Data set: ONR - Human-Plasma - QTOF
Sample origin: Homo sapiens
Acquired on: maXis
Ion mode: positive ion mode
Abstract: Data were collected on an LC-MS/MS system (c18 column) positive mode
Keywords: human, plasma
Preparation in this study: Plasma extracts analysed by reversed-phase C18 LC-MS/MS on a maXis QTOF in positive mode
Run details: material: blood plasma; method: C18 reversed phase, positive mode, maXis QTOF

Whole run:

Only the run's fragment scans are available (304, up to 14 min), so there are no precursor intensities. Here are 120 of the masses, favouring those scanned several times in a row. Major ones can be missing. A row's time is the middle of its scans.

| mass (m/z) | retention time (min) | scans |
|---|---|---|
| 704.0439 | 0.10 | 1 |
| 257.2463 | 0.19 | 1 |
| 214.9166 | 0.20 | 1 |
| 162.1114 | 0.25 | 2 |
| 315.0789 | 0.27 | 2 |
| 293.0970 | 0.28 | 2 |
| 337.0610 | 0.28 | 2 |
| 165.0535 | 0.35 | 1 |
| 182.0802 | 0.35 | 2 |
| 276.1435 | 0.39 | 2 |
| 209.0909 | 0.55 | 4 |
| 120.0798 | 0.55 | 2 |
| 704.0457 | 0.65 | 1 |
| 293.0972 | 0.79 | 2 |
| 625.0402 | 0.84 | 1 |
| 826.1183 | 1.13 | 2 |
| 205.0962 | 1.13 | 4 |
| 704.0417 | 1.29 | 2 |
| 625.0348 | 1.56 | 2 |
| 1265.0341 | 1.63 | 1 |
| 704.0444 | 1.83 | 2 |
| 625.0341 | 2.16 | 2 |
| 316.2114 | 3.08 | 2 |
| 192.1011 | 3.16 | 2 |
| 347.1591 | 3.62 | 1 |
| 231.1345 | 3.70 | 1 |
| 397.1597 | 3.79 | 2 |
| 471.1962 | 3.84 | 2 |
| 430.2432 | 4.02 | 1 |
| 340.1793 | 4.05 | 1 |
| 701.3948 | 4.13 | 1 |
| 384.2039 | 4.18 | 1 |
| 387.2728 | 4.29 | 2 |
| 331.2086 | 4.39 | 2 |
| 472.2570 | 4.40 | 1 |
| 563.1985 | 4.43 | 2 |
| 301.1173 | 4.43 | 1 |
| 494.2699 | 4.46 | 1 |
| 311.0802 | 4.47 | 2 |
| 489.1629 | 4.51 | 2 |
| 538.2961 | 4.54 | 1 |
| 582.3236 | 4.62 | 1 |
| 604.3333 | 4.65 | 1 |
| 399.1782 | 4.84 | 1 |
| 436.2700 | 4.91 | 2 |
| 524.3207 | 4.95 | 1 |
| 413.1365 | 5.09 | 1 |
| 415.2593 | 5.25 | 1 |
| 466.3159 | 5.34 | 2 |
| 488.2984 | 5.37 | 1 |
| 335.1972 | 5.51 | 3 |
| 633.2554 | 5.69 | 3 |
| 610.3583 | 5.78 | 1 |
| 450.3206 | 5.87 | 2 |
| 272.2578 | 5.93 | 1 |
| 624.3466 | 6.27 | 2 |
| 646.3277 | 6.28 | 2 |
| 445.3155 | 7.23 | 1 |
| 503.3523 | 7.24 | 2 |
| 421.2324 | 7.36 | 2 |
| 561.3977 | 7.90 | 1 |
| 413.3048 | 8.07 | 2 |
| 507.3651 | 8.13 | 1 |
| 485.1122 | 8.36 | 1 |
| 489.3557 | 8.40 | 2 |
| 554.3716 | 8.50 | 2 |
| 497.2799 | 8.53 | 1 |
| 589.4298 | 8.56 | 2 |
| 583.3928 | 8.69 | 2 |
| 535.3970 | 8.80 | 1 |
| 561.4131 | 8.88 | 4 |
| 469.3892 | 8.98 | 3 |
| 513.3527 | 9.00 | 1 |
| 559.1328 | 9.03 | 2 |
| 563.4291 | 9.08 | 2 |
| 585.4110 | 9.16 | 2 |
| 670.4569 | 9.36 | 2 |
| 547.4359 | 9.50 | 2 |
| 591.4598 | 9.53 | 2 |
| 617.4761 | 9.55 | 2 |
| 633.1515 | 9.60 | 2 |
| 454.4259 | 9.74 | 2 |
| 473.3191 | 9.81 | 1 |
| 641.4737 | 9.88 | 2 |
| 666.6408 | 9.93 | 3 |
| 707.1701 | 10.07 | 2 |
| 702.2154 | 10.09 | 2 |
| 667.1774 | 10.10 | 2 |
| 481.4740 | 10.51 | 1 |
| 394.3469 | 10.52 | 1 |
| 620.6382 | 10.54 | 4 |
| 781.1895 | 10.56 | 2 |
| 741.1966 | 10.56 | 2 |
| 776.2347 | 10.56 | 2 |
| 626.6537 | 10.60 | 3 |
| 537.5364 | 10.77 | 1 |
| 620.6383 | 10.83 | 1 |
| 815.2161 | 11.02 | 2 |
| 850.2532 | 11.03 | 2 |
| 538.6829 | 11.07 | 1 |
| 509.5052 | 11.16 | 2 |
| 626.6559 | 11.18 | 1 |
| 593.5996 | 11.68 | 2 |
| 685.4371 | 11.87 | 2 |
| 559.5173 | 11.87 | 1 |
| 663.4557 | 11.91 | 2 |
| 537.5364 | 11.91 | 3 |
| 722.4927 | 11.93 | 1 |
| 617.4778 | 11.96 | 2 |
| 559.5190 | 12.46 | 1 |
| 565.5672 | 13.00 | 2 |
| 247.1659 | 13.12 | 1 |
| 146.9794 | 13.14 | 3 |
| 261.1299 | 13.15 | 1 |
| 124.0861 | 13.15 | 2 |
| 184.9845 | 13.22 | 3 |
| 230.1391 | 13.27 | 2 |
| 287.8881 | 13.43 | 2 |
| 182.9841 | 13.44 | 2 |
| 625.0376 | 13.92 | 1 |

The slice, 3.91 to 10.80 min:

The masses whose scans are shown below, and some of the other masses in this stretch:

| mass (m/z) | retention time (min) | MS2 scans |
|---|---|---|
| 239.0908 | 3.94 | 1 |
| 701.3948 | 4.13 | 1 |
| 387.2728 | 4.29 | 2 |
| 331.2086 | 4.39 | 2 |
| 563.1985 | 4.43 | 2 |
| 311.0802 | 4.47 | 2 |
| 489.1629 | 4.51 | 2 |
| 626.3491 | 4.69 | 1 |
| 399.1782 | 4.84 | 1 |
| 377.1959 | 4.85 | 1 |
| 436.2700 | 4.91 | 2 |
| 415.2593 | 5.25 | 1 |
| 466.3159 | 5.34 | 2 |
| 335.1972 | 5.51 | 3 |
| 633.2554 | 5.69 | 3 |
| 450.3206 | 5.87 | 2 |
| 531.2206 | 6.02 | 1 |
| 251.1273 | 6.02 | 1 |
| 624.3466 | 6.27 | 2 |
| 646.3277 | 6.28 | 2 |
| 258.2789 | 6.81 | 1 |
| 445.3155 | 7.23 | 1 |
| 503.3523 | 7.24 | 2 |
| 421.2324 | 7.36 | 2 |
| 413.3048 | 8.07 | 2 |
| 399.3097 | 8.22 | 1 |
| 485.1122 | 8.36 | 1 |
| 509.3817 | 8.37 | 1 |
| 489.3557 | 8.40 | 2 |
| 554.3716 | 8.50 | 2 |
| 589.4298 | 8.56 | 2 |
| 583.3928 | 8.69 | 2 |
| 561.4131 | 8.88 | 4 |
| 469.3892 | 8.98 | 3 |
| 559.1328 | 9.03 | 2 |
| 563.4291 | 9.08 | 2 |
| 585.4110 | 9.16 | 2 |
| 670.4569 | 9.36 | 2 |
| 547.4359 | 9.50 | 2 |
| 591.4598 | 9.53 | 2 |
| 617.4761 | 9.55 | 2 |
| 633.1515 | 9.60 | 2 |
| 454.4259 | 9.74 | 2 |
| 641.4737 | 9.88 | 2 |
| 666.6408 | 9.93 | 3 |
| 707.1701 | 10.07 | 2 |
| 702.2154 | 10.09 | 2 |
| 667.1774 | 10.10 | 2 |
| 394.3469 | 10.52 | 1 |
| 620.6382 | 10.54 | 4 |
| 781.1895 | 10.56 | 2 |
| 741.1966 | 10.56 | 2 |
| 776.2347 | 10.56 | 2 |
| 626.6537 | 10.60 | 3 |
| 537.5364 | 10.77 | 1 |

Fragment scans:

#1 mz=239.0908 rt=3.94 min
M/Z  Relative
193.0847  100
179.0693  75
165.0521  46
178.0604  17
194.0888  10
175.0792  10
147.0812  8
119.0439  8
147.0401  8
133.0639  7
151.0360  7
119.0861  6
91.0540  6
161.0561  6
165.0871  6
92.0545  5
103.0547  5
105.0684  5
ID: Ion C12H15O5+, likely [M+H]+ of C12H14O5; structure open. This scan alone may not settle the call.
Fragment ions: m/z 193.0847 C11H13O3+ (loss of CH2O2) | m/z 179.0693 C10H11O3+ (loss of C2H4O2) | m/z 178.0604 C10H10O3+• | m/z 133.0639 C9H9O+ | m/z 105.0684 C8H9+ | m/z 103.0547 C8H7+ | m/z 91.0540 C7H7+

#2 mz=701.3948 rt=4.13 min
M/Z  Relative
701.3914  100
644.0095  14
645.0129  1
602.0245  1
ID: Ion formula probably C30H62NaO16+. This ion alone may not settle the call.

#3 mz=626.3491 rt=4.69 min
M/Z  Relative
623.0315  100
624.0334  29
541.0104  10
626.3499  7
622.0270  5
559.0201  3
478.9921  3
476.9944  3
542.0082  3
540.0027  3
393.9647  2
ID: Ion formula probably C32H52NO11+. This scan alone may not settle the call. Some main peaks are unassigned, so the spectrum may be mixed.

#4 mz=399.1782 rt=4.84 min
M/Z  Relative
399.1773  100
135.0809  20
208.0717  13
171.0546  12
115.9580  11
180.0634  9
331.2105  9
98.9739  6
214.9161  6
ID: Ion formula probably C21H28NaO6+. This scan alone may not settle the call.

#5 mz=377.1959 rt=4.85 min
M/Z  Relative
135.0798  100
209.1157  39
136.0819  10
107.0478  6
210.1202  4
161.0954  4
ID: [M+H]+ of C21H28O6, probably Bisphenol A bis(2,3-dihydroxypropyl) ether, CC(C)(c1ccc(OCC(O)CO)cc1)c1ccc(OCC(O)CO)cc1. Likely class: Benzene and substituted derivatives.
Fragment ions: m/z 209.1157 C12H17O3+ (*C(C)(C)c1ccc(OCC(O)CO)cc1) | m/z 161.0954 C11H13O+ | m/z 135.0798 C9H11O+ | m/z 107.0478 C7H7O+
Possible structures for C21H28O6 [M+H]+ (probability): Bisphenol A bis(2,3-dihydroxypropyl) ether, CC(C)(c1ccc(OCC(O)CO)cc1)c1ccc(OCC(O)CO)cc1 (85%) | not listed (15%)

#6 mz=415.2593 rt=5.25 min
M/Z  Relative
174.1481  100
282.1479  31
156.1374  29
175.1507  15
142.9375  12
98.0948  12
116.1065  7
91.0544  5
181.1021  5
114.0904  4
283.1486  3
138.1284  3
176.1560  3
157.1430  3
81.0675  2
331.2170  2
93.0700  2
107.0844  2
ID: Small ions: 98.0948 C6H12N+, 91.0544 C7H7+. No formula scored well. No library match.

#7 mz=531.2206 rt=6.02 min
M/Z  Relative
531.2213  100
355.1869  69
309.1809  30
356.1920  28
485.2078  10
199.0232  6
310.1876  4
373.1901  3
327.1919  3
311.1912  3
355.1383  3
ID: Ion C26H36NaO10+, likely [M+Na]+ of C26H36O10; structure open.
Fragment ions: m/z 531.2213 precursor | m/z 355.1869 C20H28NaO4+ | m/z 199.0232 C8H7O6+

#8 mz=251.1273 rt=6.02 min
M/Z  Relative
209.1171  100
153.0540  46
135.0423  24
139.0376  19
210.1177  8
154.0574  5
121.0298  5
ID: Ion C14H19O4+, likely [M+H]+ of C14H18O4; structure open.
Fragment ions: m/z 209.1171 C12H17O3+ (loss of C2H2O) | m/z 153.0540 C8H9O3+ (loss of C6H10O) | m/z 139.0376 C7H7O3+ | m/z 135.0423 C8H7O2+

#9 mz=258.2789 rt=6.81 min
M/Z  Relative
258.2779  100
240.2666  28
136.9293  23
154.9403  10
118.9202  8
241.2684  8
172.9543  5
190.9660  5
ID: Ion C16H36NO+, likely [M+H]+ of C16H35NO; structure open.

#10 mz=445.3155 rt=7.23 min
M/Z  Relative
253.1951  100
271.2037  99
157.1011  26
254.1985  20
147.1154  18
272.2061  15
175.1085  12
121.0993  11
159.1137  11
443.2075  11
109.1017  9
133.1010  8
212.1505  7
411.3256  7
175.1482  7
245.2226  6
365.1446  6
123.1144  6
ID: Small ions: 157.1011 C12H13+, 147.1154 C11H15+, 133.1010 C10H13+, 109.1017 C8H13+. No formula scored well. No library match.

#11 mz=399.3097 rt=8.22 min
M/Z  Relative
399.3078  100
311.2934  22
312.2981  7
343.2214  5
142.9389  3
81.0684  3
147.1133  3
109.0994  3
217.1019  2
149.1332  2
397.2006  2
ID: Tentative formulas, best first: C23H43O5+, score 0.39. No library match.

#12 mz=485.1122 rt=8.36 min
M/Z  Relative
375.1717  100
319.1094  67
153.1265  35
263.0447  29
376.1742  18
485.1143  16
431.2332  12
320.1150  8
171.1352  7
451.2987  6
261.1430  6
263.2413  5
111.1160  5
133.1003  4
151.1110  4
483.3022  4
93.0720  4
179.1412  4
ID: Ion formula probably C23H21F3N2NaO3S+. This ion alone may not settle the call.
Fragment ions: m/z 485.1143 precursor | m/z 153.1265 C10H17O+ | m/z 133.1003 C10H13+ | m/z 111.1160 C8H15+

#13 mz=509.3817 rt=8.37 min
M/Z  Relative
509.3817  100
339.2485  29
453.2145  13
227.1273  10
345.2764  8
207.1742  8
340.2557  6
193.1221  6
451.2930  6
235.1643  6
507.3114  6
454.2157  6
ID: Ion formula probably C30H53O6+.
Fragment ions: m/z 509.3817 precursor | m/z 345.2764 C23H37O2+ | m/z 339.2485 C20H35O4+ | m/z 227.1273 C12H19O4+ | m/z 207.1742 C14H23O+ | m/z 193.1221 C12H17O2+
Possible structures for C30H52O6 [M+H]+ (probability): CC(C)=CCCC(C)(O)C1CCC(C)(C2CCC(C3(C)CCC(C4(C)CCC(C(C)(C)O)O4)O3)O2)O1 (22%) | not listed (78%)

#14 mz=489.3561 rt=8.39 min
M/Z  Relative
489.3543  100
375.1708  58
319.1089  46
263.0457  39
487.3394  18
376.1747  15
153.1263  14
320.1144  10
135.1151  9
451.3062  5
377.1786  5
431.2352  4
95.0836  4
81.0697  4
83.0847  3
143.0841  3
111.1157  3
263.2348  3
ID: Small ions: 143.0841 C11H11+, 111.1157 C8H15+, 83.0847 C6H11+, 81.0697 C6H9+. No formula scored well. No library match.

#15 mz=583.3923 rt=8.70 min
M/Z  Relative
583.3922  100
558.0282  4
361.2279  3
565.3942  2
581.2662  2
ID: Ion formula probably C34H56NaO6+. This scan alone may not settle the call.

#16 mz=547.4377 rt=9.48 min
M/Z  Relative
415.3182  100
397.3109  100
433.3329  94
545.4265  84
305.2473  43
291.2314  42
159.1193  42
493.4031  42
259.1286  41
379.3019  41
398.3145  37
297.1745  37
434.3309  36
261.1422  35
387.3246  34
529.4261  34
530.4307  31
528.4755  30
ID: Ion formula probably C34H59O5+. This scan alone may not settle the call.

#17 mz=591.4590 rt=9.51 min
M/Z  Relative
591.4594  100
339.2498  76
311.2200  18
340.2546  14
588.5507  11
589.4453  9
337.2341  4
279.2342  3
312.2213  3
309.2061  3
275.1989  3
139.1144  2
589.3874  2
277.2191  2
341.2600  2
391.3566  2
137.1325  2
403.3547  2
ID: Ion formula probably C36H63O6+. This scan alone may not settle the call.
Fragment ions: m/z 591.4594 precursor | m/z 339.2498 C20H35O4+ | m/z 337.2341 C20H33O4+ | m/z 311.2200 C18H31O4+

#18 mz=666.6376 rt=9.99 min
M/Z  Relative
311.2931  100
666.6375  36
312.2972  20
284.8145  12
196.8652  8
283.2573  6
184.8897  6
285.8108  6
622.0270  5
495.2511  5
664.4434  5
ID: Reads as siloxane background ion. This scan alone may not settle the call.

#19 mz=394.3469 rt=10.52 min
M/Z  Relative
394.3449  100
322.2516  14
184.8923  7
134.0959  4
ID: Tentatively DODPA, CC(C)(C)CC(C)(C)c1ccc(Nc2ccc(C(C)(C)CC(C)(C)C)cc2)cc1 (C28H43N, [M+H]+). Likely class: Benzene and substituted derivatives.
Fragment ions: m/z 394.3449 precursor | m/z 322.2516 C23H32N+ (loss of C5H12) | m/z 134.0959 C9H12N+
Possible structures for C28H43N [M+H]+ (probability): DODPA, CC(C)(C)CC(C)(C)c1ccc(Nc2ccc(C(C)(C)CC(C)(C)C)cc2)cc1 (56%) | CCCCCC(C)(C)c1ccc(Nc2ccc(C(C)(C)CCCCC)cc2)cc1 (5%) | not listed (39%)

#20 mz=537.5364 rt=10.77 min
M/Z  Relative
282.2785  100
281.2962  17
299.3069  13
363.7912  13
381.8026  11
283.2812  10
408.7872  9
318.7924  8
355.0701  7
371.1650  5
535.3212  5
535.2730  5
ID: [M+H]+ of C34H68N2O2; a weak lead is N-[2-(hexadecanoylamino)ethyl]hexadecanamide, CCCCCCCCCCCCCCCC(=O)NCCNC(=O)CCCCCCCCCCCCCCC or something close to it. Likely class: Fatty Acyls.
Fragment ions: m/z 282.2785 C18H36NO+

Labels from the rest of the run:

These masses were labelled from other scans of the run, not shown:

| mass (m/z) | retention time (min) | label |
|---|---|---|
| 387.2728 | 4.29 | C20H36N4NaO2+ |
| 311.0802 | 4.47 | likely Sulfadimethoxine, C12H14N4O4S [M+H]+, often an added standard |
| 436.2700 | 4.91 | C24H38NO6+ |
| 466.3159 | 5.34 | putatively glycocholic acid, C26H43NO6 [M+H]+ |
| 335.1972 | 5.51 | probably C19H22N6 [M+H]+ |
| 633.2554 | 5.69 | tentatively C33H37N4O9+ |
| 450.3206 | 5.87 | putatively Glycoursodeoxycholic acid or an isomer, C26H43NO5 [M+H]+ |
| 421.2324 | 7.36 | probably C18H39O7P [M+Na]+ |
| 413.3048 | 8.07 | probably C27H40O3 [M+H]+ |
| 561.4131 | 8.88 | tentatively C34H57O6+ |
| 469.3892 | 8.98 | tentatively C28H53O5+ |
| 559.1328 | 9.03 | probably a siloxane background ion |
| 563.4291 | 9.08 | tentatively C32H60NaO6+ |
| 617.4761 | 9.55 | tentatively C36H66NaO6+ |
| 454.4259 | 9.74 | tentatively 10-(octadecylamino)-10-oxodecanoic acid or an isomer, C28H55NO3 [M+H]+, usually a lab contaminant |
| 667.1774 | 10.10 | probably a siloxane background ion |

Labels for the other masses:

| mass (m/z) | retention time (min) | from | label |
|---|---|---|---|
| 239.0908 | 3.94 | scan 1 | probably C12H14O5 [M+H]+ |
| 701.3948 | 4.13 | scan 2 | tentatively C30H62NaO16+ |
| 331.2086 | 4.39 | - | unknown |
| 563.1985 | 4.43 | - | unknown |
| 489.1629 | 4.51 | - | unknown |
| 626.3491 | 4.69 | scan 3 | tentatively C32H52NO11+ (the spectrum may be mixed), in a PEG-type series, so probably a contaminant |
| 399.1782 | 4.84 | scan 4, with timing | probably [M+Na]+ of the molecule that gives 377.1959 (likely Bisphenol A bis(2,3-dihydroxypropyl) ether), usually a lab contaminant |
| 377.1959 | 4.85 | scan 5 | likely Bisphenol A bis(2,3-dihydroxypropyl) ether, C21H28O6 [M+H]+, usually a lab contaminant |
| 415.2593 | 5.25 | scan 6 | unknown |
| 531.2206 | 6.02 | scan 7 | probably C26H36O10 [M+Na]+ |
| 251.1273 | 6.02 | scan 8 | probably C14H18O4 [M+H]+ |
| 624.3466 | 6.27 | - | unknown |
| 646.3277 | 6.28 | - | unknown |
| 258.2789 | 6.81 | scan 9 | probably C16H35NO [M+H]+ |
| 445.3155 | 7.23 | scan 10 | unknown |
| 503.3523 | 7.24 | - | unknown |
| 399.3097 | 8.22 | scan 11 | unknown |
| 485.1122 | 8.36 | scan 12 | tentatively C23H21F3N2NaO3S+ |
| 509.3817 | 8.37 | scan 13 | tentatively C30H53O6+ |
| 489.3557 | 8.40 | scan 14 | unknown |
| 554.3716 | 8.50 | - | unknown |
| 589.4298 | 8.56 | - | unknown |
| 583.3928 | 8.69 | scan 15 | tentatively C34H56NaO6+ |
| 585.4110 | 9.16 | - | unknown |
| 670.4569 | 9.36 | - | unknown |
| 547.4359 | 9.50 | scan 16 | tentatively C34H59O5+ |
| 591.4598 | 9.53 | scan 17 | tentatively C36H63O6+ |
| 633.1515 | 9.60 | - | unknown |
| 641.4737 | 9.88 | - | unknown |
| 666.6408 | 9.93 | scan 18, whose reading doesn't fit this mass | unknown |
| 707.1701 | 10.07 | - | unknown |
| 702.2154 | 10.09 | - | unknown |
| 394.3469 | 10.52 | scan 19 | tentatively DODPA, C28H43N [M+H]+, usually a lab contaminant |
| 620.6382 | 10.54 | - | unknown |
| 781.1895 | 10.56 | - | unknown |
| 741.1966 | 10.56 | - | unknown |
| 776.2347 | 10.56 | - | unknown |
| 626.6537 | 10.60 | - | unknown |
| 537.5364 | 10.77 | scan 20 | tentatively N-[2-(hexadecanoylamino)ethyl]hexadecanamide or an isomer, C34H68N2O2 [M+H]+, usually a lab contaminant |

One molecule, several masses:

- At 4.85 min, 2 masses probably come from one molecule, likely Bisphenol A bis(2,3-dihydroxypropyl) ether (C21H28O6), usually a lab contaminant: 377.1959 [M+H]+ and 399.1782 [M+Na]+.